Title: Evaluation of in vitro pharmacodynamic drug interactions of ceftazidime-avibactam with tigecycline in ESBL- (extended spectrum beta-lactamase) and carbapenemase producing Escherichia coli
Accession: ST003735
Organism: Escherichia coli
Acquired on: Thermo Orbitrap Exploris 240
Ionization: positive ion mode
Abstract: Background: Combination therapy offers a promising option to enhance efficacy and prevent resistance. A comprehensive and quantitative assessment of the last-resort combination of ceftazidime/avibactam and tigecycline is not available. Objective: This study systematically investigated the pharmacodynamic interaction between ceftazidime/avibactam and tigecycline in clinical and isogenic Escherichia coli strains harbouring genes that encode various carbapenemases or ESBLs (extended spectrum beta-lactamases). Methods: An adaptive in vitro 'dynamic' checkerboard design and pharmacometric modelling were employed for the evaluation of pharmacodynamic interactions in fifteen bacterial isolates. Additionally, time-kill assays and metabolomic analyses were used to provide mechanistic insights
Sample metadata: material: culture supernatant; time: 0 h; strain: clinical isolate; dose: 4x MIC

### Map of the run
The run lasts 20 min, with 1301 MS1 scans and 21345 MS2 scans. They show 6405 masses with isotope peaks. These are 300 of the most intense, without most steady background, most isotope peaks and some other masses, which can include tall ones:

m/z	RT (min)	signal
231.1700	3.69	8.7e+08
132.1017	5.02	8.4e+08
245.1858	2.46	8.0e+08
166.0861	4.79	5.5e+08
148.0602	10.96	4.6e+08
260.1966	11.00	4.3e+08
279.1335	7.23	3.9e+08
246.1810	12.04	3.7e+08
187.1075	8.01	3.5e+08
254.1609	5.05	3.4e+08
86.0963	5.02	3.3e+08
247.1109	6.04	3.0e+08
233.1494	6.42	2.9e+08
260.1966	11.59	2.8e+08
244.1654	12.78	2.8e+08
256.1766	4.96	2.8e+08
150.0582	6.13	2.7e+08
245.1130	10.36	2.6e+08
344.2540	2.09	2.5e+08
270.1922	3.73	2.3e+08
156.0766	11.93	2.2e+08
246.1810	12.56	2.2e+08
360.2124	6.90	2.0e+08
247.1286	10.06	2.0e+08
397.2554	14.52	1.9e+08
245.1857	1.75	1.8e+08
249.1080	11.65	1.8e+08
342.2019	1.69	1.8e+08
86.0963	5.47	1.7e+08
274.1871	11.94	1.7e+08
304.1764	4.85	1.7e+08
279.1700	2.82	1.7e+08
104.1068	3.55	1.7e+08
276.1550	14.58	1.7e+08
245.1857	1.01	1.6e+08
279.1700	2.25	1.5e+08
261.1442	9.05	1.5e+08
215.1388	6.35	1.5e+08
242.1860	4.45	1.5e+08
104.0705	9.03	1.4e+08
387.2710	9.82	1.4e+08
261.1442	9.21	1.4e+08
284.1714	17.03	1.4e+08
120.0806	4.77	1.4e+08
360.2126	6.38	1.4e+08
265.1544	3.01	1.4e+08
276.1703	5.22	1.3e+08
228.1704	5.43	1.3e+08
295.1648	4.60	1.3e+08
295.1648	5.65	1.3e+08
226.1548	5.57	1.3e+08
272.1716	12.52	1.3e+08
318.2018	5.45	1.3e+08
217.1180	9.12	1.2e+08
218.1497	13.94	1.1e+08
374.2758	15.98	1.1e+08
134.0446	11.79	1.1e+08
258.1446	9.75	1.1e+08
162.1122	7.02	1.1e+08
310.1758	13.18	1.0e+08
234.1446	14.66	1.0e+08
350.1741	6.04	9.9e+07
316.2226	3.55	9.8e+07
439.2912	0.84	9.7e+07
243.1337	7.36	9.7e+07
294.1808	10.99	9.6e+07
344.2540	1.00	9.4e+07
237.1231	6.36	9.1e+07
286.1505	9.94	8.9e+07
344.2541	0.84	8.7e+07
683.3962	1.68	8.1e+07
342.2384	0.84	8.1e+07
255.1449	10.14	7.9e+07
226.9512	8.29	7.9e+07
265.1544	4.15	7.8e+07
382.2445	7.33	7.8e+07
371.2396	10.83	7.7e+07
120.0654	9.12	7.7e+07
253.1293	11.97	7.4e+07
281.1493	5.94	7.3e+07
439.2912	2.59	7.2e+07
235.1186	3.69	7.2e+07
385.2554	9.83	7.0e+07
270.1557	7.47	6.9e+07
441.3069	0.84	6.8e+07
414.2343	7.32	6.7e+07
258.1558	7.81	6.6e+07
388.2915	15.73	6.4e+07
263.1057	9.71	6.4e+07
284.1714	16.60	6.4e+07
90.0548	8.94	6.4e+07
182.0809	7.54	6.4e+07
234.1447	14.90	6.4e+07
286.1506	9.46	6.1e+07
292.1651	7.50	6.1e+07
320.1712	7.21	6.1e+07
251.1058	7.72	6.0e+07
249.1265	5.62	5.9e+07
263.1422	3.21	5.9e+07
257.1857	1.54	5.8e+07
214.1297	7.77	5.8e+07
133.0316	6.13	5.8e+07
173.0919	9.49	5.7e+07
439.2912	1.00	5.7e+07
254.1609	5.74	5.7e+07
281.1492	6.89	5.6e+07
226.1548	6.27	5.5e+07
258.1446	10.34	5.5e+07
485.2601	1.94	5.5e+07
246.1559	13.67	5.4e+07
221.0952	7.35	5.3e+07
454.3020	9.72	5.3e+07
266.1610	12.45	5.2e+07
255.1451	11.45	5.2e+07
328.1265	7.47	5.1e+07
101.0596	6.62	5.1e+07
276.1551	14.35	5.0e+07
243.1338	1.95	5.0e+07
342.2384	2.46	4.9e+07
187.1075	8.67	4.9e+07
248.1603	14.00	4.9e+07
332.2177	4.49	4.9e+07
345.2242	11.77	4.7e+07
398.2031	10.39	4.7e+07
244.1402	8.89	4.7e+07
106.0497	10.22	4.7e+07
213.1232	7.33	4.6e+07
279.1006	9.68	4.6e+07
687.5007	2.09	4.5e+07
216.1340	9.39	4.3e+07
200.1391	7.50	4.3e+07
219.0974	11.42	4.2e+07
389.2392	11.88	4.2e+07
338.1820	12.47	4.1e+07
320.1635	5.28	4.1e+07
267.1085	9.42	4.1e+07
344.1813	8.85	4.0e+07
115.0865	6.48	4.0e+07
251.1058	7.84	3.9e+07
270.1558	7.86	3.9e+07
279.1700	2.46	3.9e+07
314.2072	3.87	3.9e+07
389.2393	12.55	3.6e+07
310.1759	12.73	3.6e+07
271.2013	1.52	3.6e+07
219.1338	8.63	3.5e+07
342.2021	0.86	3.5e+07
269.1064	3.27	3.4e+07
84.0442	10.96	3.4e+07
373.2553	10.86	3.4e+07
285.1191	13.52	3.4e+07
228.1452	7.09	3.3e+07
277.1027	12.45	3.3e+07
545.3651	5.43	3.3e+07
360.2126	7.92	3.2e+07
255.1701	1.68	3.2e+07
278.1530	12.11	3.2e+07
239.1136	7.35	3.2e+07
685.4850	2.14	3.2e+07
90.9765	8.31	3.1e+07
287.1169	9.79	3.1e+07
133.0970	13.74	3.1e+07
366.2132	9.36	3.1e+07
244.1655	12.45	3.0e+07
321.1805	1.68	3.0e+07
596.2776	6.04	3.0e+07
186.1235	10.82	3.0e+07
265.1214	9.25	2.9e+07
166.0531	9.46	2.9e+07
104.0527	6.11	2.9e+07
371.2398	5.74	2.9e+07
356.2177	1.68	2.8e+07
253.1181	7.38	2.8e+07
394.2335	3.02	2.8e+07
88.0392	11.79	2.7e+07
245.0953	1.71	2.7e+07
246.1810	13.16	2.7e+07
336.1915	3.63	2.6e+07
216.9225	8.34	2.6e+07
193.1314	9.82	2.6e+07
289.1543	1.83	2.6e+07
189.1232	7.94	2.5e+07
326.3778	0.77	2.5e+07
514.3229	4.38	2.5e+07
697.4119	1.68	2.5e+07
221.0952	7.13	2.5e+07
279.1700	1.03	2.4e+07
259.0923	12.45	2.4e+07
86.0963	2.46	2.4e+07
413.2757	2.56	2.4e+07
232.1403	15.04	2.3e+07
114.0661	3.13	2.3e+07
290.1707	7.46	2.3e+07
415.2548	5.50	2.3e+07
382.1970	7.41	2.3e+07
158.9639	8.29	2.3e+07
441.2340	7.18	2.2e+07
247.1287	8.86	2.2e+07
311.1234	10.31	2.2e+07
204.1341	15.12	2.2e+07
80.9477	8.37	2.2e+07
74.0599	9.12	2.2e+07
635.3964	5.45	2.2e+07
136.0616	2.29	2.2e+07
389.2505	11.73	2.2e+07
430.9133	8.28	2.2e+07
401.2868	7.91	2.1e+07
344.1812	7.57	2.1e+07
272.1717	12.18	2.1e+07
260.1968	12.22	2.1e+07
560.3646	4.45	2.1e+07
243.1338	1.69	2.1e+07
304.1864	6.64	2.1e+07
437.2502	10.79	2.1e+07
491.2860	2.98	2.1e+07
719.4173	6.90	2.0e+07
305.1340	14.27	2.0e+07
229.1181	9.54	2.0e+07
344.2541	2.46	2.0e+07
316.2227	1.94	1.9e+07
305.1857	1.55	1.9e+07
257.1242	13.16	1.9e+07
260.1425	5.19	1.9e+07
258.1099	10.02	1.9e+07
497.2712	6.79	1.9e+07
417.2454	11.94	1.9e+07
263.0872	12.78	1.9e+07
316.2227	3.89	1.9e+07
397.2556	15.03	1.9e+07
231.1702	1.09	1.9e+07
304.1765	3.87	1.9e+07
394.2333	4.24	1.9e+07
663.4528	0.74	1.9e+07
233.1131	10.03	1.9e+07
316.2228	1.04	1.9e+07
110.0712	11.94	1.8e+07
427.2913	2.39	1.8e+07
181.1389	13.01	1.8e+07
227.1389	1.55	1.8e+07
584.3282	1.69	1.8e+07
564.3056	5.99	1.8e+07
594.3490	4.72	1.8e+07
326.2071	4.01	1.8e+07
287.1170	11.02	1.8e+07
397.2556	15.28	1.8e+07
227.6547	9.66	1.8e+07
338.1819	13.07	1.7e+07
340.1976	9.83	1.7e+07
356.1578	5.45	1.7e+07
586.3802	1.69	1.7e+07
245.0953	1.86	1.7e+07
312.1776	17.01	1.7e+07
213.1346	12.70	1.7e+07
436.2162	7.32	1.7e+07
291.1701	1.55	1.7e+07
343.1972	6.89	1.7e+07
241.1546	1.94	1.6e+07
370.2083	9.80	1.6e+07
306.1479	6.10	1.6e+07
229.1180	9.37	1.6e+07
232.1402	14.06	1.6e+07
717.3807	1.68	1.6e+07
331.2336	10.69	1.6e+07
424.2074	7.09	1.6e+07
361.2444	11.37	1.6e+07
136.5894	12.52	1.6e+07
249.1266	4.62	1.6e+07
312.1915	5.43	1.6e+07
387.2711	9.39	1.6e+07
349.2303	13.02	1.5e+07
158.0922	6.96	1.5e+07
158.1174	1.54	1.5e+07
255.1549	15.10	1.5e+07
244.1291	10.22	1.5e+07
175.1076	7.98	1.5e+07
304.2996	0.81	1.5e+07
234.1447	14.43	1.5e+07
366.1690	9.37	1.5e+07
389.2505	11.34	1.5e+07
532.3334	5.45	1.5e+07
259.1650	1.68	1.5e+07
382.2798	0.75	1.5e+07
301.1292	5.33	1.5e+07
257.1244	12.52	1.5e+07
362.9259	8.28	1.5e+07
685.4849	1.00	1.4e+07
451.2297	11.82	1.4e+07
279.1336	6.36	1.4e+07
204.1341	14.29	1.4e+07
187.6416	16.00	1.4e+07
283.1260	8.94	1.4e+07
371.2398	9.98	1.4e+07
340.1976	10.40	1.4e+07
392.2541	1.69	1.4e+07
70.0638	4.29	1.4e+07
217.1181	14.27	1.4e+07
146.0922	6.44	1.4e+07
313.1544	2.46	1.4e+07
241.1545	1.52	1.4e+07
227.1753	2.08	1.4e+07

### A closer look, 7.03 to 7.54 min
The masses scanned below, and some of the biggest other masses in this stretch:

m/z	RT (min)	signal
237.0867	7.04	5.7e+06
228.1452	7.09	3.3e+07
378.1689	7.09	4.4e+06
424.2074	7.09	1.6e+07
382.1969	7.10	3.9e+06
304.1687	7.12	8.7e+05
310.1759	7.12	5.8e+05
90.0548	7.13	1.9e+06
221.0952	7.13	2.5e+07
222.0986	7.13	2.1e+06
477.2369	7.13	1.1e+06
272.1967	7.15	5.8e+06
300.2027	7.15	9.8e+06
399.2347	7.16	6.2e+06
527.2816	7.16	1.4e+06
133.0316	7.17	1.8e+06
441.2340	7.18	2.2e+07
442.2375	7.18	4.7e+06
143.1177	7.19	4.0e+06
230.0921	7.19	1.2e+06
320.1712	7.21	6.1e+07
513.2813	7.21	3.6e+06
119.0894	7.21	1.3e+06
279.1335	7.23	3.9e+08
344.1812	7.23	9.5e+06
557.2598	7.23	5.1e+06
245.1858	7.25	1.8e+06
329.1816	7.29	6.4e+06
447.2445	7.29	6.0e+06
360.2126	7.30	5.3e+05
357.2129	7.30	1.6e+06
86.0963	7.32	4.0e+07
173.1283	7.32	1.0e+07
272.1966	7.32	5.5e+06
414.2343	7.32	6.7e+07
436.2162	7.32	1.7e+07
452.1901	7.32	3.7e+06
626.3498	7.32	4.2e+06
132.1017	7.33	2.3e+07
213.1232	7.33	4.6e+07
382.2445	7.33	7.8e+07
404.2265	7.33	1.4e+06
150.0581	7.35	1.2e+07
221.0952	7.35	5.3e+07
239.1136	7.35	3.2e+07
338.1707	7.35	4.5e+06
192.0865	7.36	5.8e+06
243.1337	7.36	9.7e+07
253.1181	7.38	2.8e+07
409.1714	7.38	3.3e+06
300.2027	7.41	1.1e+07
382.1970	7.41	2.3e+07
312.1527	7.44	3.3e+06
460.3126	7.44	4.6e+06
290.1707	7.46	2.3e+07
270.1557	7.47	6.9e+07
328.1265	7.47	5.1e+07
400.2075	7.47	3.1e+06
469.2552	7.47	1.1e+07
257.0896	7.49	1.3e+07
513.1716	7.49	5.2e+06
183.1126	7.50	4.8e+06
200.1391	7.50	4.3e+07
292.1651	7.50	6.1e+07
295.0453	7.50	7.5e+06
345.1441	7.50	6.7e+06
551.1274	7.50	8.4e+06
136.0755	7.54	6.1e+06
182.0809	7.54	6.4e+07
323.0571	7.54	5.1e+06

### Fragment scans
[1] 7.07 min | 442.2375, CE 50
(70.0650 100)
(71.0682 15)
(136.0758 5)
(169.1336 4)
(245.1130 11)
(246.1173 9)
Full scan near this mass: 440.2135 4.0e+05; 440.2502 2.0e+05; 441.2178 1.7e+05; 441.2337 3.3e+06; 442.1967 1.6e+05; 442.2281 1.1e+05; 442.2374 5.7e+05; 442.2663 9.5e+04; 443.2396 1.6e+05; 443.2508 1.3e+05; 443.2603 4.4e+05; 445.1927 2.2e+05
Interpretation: C20H33N4O7+; most likely C20H32N4O7 as [M+H]+. No structure assigned. Class: Polypeptides. What was isolated is the M+1 isotope of that ion.

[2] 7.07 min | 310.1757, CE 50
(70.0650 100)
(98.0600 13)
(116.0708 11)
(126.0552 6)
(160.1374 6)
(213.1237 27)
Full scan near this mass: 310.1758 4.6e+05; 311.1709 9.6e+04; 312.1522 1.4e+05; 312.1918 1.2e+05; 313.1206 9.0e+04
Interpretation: Likely Pro-Pro-Pro, O=C(O)C1CCCN1C(=O)C1CCCN1C(=O)C1CCCN1 or a close isomer (C15H23N3O4, [M+H]+). Class: Polypeptides.
Fragment ions:
213.1237 C10H17N2O3+ loss of C5H7NO
126.0552 C6H8NO2+
116.0708 C5H10NO2+
98.0600 C5H8NO+
70.0650 C4H8N+

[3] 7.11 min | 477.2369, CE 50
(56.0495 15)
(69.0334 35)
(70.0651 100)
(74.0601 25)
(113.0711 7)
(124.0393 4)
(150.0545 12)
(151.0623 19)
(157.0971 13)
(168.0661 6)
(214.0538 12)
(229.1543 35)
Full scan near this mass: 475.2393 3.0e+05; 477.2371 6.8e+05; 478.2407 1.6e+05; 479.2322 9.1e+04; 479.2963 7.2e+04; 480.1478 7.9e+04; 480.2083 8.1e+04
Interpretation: Ion formula C20H37N4O7S+; adduct and structure open. Class: Polypeptides. A better scan would help confirm this.
Fragment ions:
229.1543 C11H21N2O3+
214.0538 C9H12NO3S+
168.0661 C8H10NO3+
157.0971 C7H13N2O2+
150.0545 C8H8NO2+
124.0393 C6H6NO2+
113.0711 C5H9N2O+
74.0601 C3H8NO+
70.0651 C4H8N+
69.0334 C4H5O+
56.0495 C3H6N+

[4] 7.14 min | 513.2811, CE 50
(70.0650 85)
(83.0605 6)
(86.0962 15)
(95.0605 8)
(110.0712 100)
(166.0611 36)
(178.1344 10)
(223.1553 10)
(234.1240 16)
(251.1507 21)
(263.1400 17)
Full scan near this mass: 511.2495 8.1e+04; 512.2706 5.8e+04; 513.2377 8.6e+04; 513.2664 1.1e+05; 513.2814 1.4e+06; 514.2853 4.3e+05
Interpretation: [M+H]+ of C26H36N6O5; a weak lead is Angiotensin I/II (5-8), CCC(C)C(N)C(=O)NC(Cc1cnc[nH]1)C(=O)N1CCCC1C(=O)NC(Cc1ccccc1)C(=O)O or something close to it. Class: Polypeptides.
Fragment ions:
251.1507 C12H19N4O2+
234.1240 C12H16N3O2+
223.1553 C11H19N4O+
178.1344 C10H16N3+
166.0611 C7H8N3O2+
110.0712 C5H8N3+
95.0605 C5H7N2+
86.0962 C5H12N+
83.0605 C4H7N2+
70.0650 C4H8N+

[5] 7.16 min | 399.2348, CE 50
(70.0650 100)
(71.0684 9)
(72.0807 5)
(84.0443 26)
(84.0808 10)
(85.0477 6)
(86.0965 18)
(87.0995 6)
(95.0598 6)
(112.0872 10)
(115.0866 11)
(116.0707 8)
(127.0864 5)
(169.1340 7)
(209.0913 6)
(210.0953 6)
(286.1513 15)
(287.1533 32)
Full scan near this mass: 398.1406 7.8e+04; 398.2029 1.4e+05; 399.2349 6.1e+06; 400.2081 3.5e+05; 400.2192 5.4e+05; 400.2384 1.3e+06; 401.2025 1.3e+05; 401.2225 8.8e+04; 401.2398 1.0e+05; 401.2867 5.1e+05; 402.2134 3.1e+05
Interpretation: C17H31N6O5+; most likely C17H30N6O5 as [M+H]+. No structure assigned.
Fragment ions:
286.1513 C11H20N5O4+
209.0913 C10H13N2O3+
169.1340 C9H17N2O+
127.0864 C6H11N2O+
116.0707 C5H10NO2+
115.0866 C5H11N2O+
112.0872 C5H10N3+
95.0598 C5H7N2+
86.0965 C5H12N+
84.0808 C5H10N+
84.0443 C4H6NO+
72.0807 C4H10N+
70.0650 C4H8N+

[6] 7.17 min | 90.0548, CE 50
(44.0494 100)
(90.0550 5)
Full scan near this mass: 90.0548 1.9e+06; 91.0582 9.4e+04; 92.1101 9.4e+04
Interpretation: C3H8NO2+; most likely C3H7NO2 as [M+H]+. No structure assigned.
Candidates for C3H7NO2 [M+H]+, with the chance of each:
Alanine, CC(N)C(=O)O, p=34%
Sarcosine, CNCC(=O)O, p=3%
not listed, p=63%
Fragment ions:
90.0550 C3H8NO2+ precursor
44.0494 C2H6N+ loss of CH2O2

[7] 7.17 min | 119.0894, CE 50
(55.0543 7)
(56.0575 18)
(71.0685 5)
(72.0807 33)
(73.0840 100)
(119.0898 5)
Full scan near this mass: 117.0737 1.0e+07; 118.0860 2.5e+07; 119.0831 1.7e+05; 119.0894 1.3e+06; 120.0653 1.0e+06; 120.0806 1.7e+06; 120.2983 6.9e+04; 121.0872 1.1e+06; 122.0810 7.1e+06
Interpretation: Neutral losses: CH2O2 to 73.0840.

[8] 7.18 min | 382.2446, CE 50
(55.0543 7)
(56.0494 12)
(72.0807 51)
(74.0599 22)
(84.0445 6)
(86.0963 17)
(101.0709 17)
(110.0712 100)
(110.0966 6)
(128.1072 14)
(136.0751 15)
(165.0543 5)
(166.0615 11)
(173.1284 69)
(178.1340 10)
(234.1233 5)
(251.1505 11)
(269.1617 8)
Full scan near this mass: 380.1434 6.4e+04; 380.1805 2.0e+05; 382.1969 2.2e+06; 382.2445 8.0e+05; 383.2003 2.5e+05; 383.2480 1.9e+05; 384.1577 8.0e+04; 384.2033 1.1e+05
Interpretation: [M+H]+ of C18H31N5O4; a weak lead is CCC(C)C(N)C(=O)NC(Cc1cnc[nH]1)C(=O)NC(CC(C)C)C(=O)O or something close to it. Class: Polypeptides. The spectrum may be mixed.
Fragment ions:
251.1505 C12H19N4O2+
234.1233 C12H16N3O2+
178.1340 C10H16N3+
173.1284 C8H17N2O2+
166.0615 C7H8N3O2+
165.0543 C9H9O3+
136.0751 C8H10NO+
128.1072 C7H14NO+
110.0966 C7H12N+
110.0712 C5H8N3+
101.0709 C4H9N2O+
86.0963 C5H12N+
84.0445 C4H6NO+
74.0599 C3H8NO+
72.0807 C4H10N+
56.0494 C3H6N+
55.0543 C4H7+

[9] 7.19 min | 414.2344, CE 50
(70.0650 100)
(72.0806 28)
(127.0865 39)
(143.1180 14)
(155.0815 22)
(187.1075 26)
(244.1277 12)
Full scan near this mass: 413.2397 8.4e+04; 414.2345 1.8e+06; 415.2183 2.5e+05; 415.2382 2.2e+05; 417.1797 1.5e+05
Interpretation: [M+H]+ of C18H31N5O6; a weak lead is CC(N)C(=O)NC(C(=O)NCC(=O)N1CCCC1C(=O)NC(C)C(=O)O)C(C)C or something close to it. Class: Polypeptides.
Candidates for C18H31N5O6 [M+H]+, with the chance of each:
CC(N)C(=O)NC(C(=O)NCC(=O)N1CCCC1C(=O)NC(C)C(=O)O)C(C)C, p=39%
CC(NC(=O)C1CCCN1C(=O)CNC(=O)C(C)NC(=O)C(N)C(C)C)C(=O)O (in silico), p=3%
not listed, p=58%
Fragment ions:
187.1075 C8H15N2O3+
155.0815 C7H11N2O2+
143.1180 C7H15N2O+
127.0865 C6H11N2O+
72.0806 C4H10N+
70.0650 C4H8N+

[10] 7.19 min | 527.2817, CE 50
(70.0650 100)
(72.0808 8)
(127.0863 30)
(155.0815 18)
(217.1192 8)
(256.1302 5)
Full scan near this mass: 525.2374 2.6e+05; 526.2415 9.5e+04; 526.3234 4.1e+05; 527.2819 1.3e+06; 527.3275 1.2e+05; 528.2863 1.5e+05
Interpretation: Tentative composition C23H39N6O8+. Class: Polypeptides.
Fragment ions:
217.1192 C10H13N6+
155.0815 C7H11N2O2+
127.0863 C6H11N2O+
72.0808 C4H10N+
70.0650 C4H8N+

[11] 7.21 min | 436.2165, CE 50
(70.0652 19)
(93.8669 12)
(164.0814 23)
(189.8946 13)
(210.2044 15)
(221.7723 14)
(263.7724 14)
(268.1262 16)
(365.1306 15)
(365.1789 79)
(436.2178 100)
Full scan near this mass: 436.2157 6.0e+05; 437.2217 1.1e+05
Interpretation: Comes out with scan 9, and the two masses fit one molecule, C18H31N5O6, as [M+H]+ there and [M+Na]+ here. So this ion is probably C18H31N5NaO6+.
Fragment ions:
436.2178 C18H31N5NaO6+ precursor
365.1789 C15H26N4NaO5+ loss of C3H5NO
365.1306 C13H20N5NaO6+•
268.1262 C10H19N3NaO4+
164.0814 C8H10N3O+
70.0652 C4H8N+

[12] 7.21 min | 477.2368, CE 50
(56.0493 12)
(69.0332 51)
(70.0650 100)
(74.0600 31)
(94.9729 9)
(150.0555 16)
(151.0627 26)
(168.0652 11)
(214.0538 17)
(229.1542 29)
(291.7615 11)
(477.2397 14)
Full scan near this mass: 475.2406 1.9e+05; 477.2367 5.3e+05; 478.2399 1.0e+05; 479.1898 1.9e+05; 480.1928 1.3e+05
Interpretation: Tentative composition C20H35N4O9+. What was isolated is the M+2 isotope of that ion.

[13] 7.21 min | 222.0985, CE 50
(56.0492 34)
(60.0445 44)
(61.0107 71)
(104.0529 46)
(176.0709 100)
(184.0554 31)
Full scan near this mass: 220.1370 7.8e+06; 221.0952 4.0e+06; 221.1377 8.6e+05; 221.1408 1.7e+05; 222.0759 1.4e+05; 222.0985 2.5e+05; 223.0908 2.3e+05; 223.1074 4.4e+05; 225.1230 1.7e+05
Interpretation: C9H20NOS2+; most likely C9H19NOS2 as [M+H]+. No structure assigned. A better scan would help confirm this.
Candidates for C9H19NOS2 [M+H]+, with the chance of each:
CCCCSC(=O)C(N)CCSC (in silico), p=14%
not listed, p=86%
Fragment ions:
104.0529 C4H10NS+
61.0107 C2H5S+
60.0445 C2H6NO+
56.0492 C3H6N+

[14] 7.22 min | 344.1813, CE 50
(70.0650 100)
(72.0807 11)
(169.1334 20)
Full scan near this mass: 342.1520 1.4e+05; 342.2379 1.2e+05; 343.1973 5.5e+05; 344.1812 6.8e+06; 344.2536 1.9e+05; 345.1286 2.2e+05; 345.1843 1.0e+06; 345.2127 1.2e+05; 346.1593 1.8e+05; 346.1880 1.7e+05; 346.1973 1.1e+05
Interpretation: Likely Pro-Val-Glu, CC(C)C(NC(=O)C1CCCN1)C(=O)NC(CCC(=O)O)C(=O)O or a close isomer (C15H25N3O6, [M+H]+).
Fragment ions:
169.1334 C9H17N2O+
72.0807 C4H10N+
70.0650 C4H8N+

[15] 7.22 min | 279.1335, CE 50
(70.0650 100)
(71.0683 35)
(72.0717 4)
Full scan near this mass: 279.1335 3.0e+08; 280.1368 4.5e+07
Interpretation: Likely prolyltyrosine, O=C(O)C(Cc1ccc(O)cc1)NC(=O)C1CCCN1 or a close isomer (C14H18N2O4, [M+H]+). Class: Carboxylic acids and derivatives.
Fragment ions:
70.0650 C4H8N+

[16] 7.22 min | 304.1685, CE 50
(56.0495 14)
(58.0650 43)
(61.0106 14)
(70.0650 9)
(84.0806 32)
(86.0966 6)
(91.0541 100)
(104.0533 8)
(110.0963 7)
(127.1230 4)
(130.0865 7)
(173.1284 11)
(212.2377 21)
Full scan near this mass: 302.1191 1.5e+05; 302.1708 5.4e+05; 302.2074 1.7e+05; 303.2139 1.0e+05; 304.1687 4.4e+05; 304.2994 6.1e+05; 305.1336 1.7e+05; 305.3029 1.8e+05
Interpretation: Formula candidates: C13H26N3O3S+, score 0.81; C21H22NO+, score 0.09. The first would be C13H25N3O3S as [M+H]+. If C13H26N3O3S+: fragment formulas: 173.1284 C8H17N2O2+, 130.0865 C6H12NO2+, 127.1230 C7H15N2+, 110.0963 C7H12N+, 104.0533 C4H10NS+, 91.0541 C7H7+, 86.0966 C5H12N+, 84.0806 C5H10N+, 70.0650 C4H8N+, 61.0106 C2H5S+, 58.0650 C3H8N+, 56.0495 C3H6N+. The spectrum may be mixed.

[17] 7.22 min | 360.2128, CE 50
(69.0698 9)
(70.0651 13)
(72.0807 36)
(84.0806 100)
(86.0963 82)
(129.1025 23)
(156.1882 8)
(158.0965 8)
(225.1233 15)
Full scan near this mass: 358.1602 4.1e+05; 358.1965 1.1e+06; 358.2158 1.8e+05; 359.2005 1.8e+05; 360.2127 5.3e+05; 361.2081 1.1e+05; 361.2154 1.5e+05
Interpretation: [M+H]+ of C16H29N3O6; a weak lead is Ile-Val-Glu, CCC(C)C(N)C(=O)NC(C(=O)NC(CCC(=O)O)C(=O)O)C(C)C or something close to it.
Fragment ions:
225.1233 C11H17N2O3+
158.0965 C11H12N+
129.1025 C6H13N2O+
86.0963 C5H12N+
84.0806 C5H10N+
72.0807 C4H10N+
70.0651 C4H8N+
69.0698 C5H9+

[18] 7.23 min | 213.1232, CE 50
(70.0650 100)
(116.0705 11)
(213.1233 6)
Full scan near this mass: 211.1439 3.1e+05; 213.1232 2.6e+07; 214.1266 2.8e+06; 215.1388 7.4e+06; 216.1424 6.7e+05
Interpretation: [M+H]+ of C10H16N2O3; a weak lead is Pro-Pro, O=C(O)C1CCCN1C(=O)C1CCCN1 or something close to it. Class: Carboxylic acids and derivatives.
Fragment ions:
213.1233 C10H17N2O3+ precursor
116.0705 C5H10NO2+ loss of C5H7NO
70.0650 C4H8N+

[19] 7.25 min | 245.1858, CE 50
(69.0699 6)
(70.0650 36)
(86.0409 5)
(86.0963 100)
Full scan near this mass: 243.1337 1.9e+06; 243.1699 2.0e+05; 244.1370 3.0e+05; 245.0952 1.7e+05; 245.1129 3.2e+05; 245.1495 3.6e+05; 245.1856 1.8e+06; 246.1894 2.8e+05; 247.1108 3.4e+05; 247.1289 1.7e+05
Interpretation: [M+H]+ of C12H24N2O3; a weak lead is H-Leu-Ile-OH, CCC(C)C(NC(=O)C(N)CC(C)C)C(=O)O or something close to it. Class: Carboxylic acids and derivatives.
Fragment ions:
86.0963 C5H12N+
70.0650 C4H8N+
69.0699 C5H9+

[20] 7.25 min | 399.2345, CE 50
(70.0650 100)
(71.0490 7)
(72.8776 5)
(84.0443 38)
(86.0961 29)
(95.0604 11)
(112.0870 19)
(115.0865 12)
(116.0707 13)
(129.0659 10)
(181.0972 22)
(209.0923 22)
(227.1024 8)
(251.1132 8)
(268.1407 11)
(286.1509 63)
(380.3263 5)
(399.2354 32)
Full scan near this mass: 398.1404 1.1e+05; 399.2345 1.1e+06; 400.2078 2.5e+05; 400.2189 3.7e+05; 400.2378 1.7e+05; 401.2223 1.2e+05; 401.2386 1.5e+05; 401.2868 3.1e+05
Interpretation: [M+H]+ of C17H30N6O5; a weak lead is Pyroglutamylisoleucylarginine, CCC(C)C(NC(=O)C1CCC(=O)N1)C(=O)NC(CCCN=C(N)N)C(=O)O or something close to it.
Fragment ions:
399.2354 C17H31N6O5+ precursor
286.1509 C11H20N5O4+
268.1407 C11H18N5O3+
251.1132 C11H15N4O3+
227.1024 C10H15N2O4+
209.0923 C10H13N2O3+
181.0972 C9H13N2O2+
129.0659 C5H9N2O2+
116.0707 C5H10NO2+
115.0865 C5H11N2O+
112.0870 C5H10N3+
95.0604 C5H7N2+
86.0961 C5H12N+
84.0443 C4H6NO+
71.0490 C4H7O+
70.0650 C4H8N+

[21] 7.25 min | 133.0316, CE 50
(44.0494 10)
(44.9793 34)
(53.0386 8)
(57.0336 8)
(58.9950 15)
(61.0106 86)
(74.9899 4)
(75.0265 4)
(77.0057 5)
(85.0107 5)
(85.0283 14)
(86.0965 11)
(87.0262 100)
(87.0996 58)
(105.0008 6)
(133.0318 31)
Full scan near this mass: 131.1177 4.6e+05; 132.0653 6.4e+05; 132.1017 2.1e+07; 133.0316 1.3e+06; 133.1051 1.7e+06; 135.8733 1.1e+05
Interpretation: Neutral losses: CH2O2 to 87.0262. By mass alone: 85.0283 C4H5O2+, 57.0336 C3H5O+, 53.0386 C4H5+. The spectrum may be mixed.

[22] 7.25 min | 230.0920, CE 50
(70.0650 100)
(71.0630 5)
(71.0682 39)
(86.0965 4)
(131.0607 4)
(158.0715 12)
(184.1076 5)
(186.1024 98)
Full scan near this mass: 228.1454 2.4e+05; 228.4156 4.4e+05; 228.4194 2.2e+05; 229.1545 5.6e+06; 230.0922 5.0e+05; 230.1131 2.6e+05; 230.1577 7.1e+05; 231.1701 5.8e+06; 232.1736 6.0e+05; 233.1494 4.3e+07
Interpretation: Tentative composition C12H12N3O2+. The spectrum may be mixed.
Fragment ions:
186.1024 C11H12N3+ loss of CO2
158.0715 C9H8N3+ loss of C3H4O2
131.0607 C8H7N2+ loss of C4H5NO2
70.0650 C4H8N+

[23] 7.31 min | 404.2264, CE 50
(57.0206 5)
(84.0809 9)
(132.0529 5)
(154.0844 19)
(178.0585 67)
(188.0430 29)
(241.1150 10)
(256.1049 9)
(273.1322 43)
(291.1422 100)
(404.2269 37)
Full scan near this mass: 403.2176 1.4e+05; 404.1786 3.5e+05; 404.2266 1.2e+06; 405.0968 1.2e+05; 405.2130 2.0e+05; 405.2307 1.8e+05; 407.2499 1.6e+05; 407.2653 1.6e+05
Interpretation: Appears at about the same time as scan 8, and together they fit one molecule, C18H31N5O4, as [M+H]+ there and [M+Na]+ here. Going by this scan only: [M+Na]+ of C18H31N5O4; a weak lead is CCC(C)C(NC(=O)C(Cc1cnc[nH]1)NC(=O)C(N)CC(C)C)C(=O)O or something close to it. Class: Polypeptides.
Fragment ions:
404.2269 C18H31N5NaO4+ precursor
291.1422 C12H20N4NaO3+
273.1322 C12H18N4NaO2+
256.1049 C12H15N3NaO2+
241.1150 C9H18N2NaO4+
188.0430 C7H7N3NaO2+
178.0585 C6H9N3NaO2+
154.0844 C6H13NNaO2+
132.0529 C5H7N3Na+
84.0809 C5H10N+

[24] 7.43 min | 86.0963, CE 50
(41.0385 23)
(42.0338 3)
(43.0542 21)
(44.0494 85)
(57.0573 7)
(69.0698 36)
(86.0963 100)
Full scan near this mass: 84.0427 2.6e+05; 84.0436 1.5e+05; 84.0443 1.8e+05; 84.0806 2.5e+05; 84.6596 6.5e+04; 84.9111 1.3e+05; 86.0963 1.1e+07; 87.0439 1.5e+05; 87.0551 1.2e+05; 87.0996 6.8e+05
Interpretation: Ion formula C5H12N+; adduct and structure open. Possibly formed in the source.
Fragment ions:
86.0963 C5H12N+ precursor
69.0698 C5H9+ loss of NH3
44.0494 C2H6N+ loss of C3H6
43.0542 C3H7+ loss of C2H5N
42.0338 C2H4N+ loss of C3H8
41.0385 C3H5+ loss of C2H7N

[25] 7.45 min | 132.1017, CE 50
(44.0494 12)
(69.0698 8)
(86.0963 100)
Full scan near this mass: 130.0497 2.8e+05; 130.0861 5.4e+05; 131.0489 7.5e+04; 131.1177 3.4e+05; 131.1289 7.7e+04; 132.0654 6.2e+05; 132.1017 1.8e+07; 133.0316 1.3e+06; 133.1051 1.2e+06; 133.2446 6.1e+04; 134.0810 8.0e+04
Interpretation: C6H13NO2, [M+H]+: Leucine or an isomer (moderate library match). CC(C)CC(N)C(=O)O Ambiguous: Norleucine (CCCCC(N)C(=O)O) fits too. (Carboxylic acids and derivatives).
Fragment ions:
86.0963 C5H12N+ loss of CH2O2
69.0698 C5H9+ loss of CH5NO2
44.0494 C2H6N+ loss of C4H8O2

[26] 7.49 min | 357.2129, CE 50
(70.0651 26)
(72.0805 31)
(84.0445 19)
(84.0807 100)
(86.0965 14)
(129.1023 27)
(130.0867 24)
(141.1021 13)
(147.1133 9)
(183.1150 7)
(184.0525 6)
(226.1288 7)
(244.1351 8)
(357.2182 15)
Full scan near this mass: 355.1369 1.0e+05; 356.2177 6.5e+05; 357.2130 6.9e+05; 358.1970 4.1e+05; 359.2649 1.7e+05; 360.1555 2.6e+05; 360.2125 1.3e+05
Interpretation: C16H29N4O5+; most likely C16H28N4O5 as [M+H]+. No structure assigned.
Candidates for C16H28N4O5 [M+H]+, with the chance of each:
PyroGlu-Val-Lys, CC(C)C(NC(=O)C1CCC(=O)N1)C(=O)NC(CCCCN)C(=O)O, p=26%
not listed, p=74%
Fragment ions:
147.1133 C6H15N2O2+
141.1021 C7H13N2O+
130.0867 C6H12NO2+
129.1023 C6H13N2O+
86.0965 C5H12N+
84.0807 C5H10N+
84.0445 C4H6NO+
72.0805 C4H10N+
70.0651 C4H8N+

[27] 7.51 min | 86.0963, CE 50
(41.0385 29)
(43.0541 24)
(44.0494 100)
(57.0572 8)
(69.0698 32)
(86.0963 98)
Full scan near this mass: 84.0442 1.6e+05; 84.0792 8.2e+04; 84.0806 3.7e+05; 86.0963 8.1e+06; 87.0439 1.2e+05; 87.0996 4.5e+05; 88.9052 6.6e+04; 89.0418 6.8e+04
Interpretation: Ion formula C5H12N+; adduct and structure open. Possibly formed in the source.
Fragment ions:
86.0963 C5H12N+ precursor
69.0698 C5H9+ loss of NH3
44.0494 C2H6N+ loss of C3H6
43.0541 C3H7+ loss of C2H5N
41.0385 C3H5+ loss of C2H7N

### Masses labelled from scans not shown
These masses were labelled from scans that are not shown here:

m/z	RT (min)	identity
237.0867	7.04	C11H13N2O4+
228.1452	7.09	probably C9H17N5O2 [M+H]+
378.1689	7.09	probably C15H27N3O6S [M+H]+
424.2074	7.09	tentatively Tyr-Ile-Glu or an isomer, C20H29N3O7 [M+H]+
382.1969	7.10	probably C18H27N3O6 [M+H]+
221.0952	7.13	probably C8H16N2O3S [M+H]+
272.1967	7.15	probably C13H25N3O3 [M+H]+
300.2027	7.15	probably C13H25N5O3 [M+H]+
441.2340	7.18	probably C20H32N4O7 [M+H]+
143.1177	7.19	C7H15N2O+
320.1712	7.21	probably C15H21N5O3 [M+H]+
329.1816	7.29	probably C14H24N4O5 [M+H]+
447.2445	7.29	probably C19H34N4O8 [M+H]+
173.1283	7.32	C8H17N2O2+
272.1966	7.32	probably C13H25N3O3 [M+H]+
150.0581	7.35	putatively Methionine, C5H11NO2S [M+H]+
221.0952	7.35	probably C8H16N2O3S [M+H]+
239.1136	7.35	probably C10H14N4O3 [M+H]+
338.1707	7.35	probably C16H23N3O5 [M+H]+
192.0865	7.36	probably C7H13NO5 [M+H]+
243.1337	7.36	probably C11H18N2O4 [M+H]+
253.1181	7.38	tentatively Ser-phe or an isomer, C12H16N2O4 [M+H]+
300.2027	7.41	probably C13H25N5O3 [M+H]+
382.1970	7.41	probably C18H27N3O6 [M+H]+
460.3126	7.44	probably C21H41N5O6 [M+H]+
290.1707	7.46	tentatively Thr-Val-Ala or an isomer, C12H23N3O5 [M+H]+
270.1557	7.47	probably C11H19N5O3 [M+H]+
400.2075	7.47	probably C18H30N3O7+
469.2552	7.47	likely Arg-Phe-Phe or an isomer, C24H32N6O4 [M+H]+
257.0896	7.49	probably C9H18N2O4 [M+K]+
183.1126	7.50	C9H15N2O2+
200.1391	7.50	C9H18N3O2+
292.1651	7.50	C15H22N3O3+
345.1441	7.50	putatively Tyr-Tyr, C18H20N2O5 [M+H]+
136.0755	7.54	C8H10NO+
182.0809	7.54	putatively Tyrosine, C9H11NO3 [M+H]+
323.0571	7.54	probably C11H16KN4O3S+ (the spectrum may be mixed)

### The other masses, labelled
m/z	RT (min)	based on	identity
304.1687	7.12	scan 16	unknown
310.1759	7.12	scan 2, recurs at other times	likely Pro-Pro-Pro or an isomer, C15H23N3O4 [M+H]+ (perhaps background, or a peak's tail)
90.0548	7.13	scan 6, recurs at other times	probably C3H7NO2 [M+H]+ (perhaps background, or a peak's tail)
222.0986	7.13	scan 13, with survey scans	probably an isotope peak of 221.0952, and not the ion that its scan alone suggests
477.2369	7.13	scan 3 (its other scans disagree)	probably C20H37N4O7S+
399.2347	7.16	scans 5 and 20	tentatively Pyroglutamylisoleucylarginine or an isomer, C17H30N6O5 [M+H]+
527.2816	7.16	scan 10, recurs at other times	tentatively C23H39N6O8+ (perhaps background, or a peak's tail)
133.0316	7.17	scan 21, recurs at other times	unknown (perhaps background, or a peak's tail)
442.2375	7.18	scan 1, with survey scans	probably an isotope peak of 441.2340
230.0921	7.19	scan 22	tentatively C12H12N3O2+ (the spectrum may be mixed)
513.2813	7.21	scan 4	tentatively Angiotensin I/II (5-8) or an isomer, C26H36N6O5 [M+H]+
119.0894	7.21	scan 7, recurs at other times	unknown (perhaps background, or a peak's tail)
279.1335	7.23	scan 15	likely prolyltyrosine or an isomer, C14H18N2O4 [M+H]+
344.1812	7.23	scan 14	likely Pro-Val-Glu or an isomer, C15H25N3O6 [M+H]+
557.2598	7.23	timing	probably [2M+H]+ of the molecule that gives 279.1335 (likely prolyltyrosine or an isomer)
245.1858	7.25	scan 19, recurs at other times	tentatively H-Leu-Ile-OH or an isomer, C12H24N2O3 [M+H]+ (perhaps background, or a peak's tail)
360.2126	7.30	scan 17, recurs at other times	tentatively Ile-Val-Glu or an isomer, C16H29N3O6 [M+H]+ (perhaps background, or a peak's tail)
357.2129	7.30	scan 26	probably C16H28N4O5 [M+H]+
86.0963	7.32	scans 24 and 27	C5H12N+
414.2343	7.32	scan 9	tentatively CC(N)C(=O)NC(C(=O)NCC(=O)N1CCCC1C(=O)NC(C)C(=O)O)C(C)C or an isomer, C18H31N5O6 [M+H]+
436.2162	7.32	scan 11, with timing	probably [M+Na]+ of the molecule that gives 414.2343 (C18H31N5O6)
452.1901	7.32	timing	probably [M+K]+ of the molecule that gives 414.2343 (C18H31N5O6)
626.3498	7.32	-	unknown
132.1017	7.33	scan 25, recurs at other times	tentatively Leucine or an isomer, C6H13NO2 [M+H]+ (perhaps background, or a peak's tail)
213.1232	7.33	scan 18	tentatively Pro-Pro or an isomer, C10H16N2O3 [M+H]+
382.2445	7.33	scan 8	tentatively CCC(C)C(N)C(=O)NC(Cc1cnc[nH]1)C(=O)NC(CC(C)C)C(=O)O or an isomer, C18H31N5O4 [M+H]+ (the spectrum may be mixed)
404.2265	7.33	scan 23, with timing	tentatively CCC(C)C(NC(=O)C(Cc1cnc[nH]1)NC(=O)C(N)CC(C)C)C(=O)O or an isomer, C18H31N5O4 [M+Na]+, though it may just be [M+Na]+ of the molecule that gives 382.2445 (C18H31N5O4)
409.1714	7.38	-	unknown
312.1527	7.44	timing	probably [M+Na]+ of the molecule that gives 290.1707 (tentatively Thr-Val-Ala or an isomer)
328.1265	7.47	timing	probably [M+K]+ of the molecule that gives 290.1707 (tentatively Thr-Val-Ala or an isomer)
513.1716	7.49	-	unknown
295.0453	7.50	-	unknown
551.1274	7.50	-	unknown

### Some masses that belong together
- At 7.23 min, 2 masses probably come from one molecule, likely prolyltyrosine or an isomer (C14H18N2O4): 279.1335 [M+H]+ and 557.2598 [2M+H]+.
- At 7.32 min, 3 masses probably come from one molecule, tentatively CC(N)C(=O)NC(C(=O)NCC(=O)N1CCCC1C(=O)NC(C)C(=O)O)C(C)C or an isomer (C18H31N5O6): 414.2343 [M+H]+, 436.2162 [M+Na]+ and 452.1901 [M+K]+.
- At 7.46 min, 3 masses probably come from one molecule, tentatively Thr-Val-Ala or an isomer (C12H23N3O5): 290.1707 [M+H]+, 312.1527 [M+Na]+ and 328.1265 [M+K]+.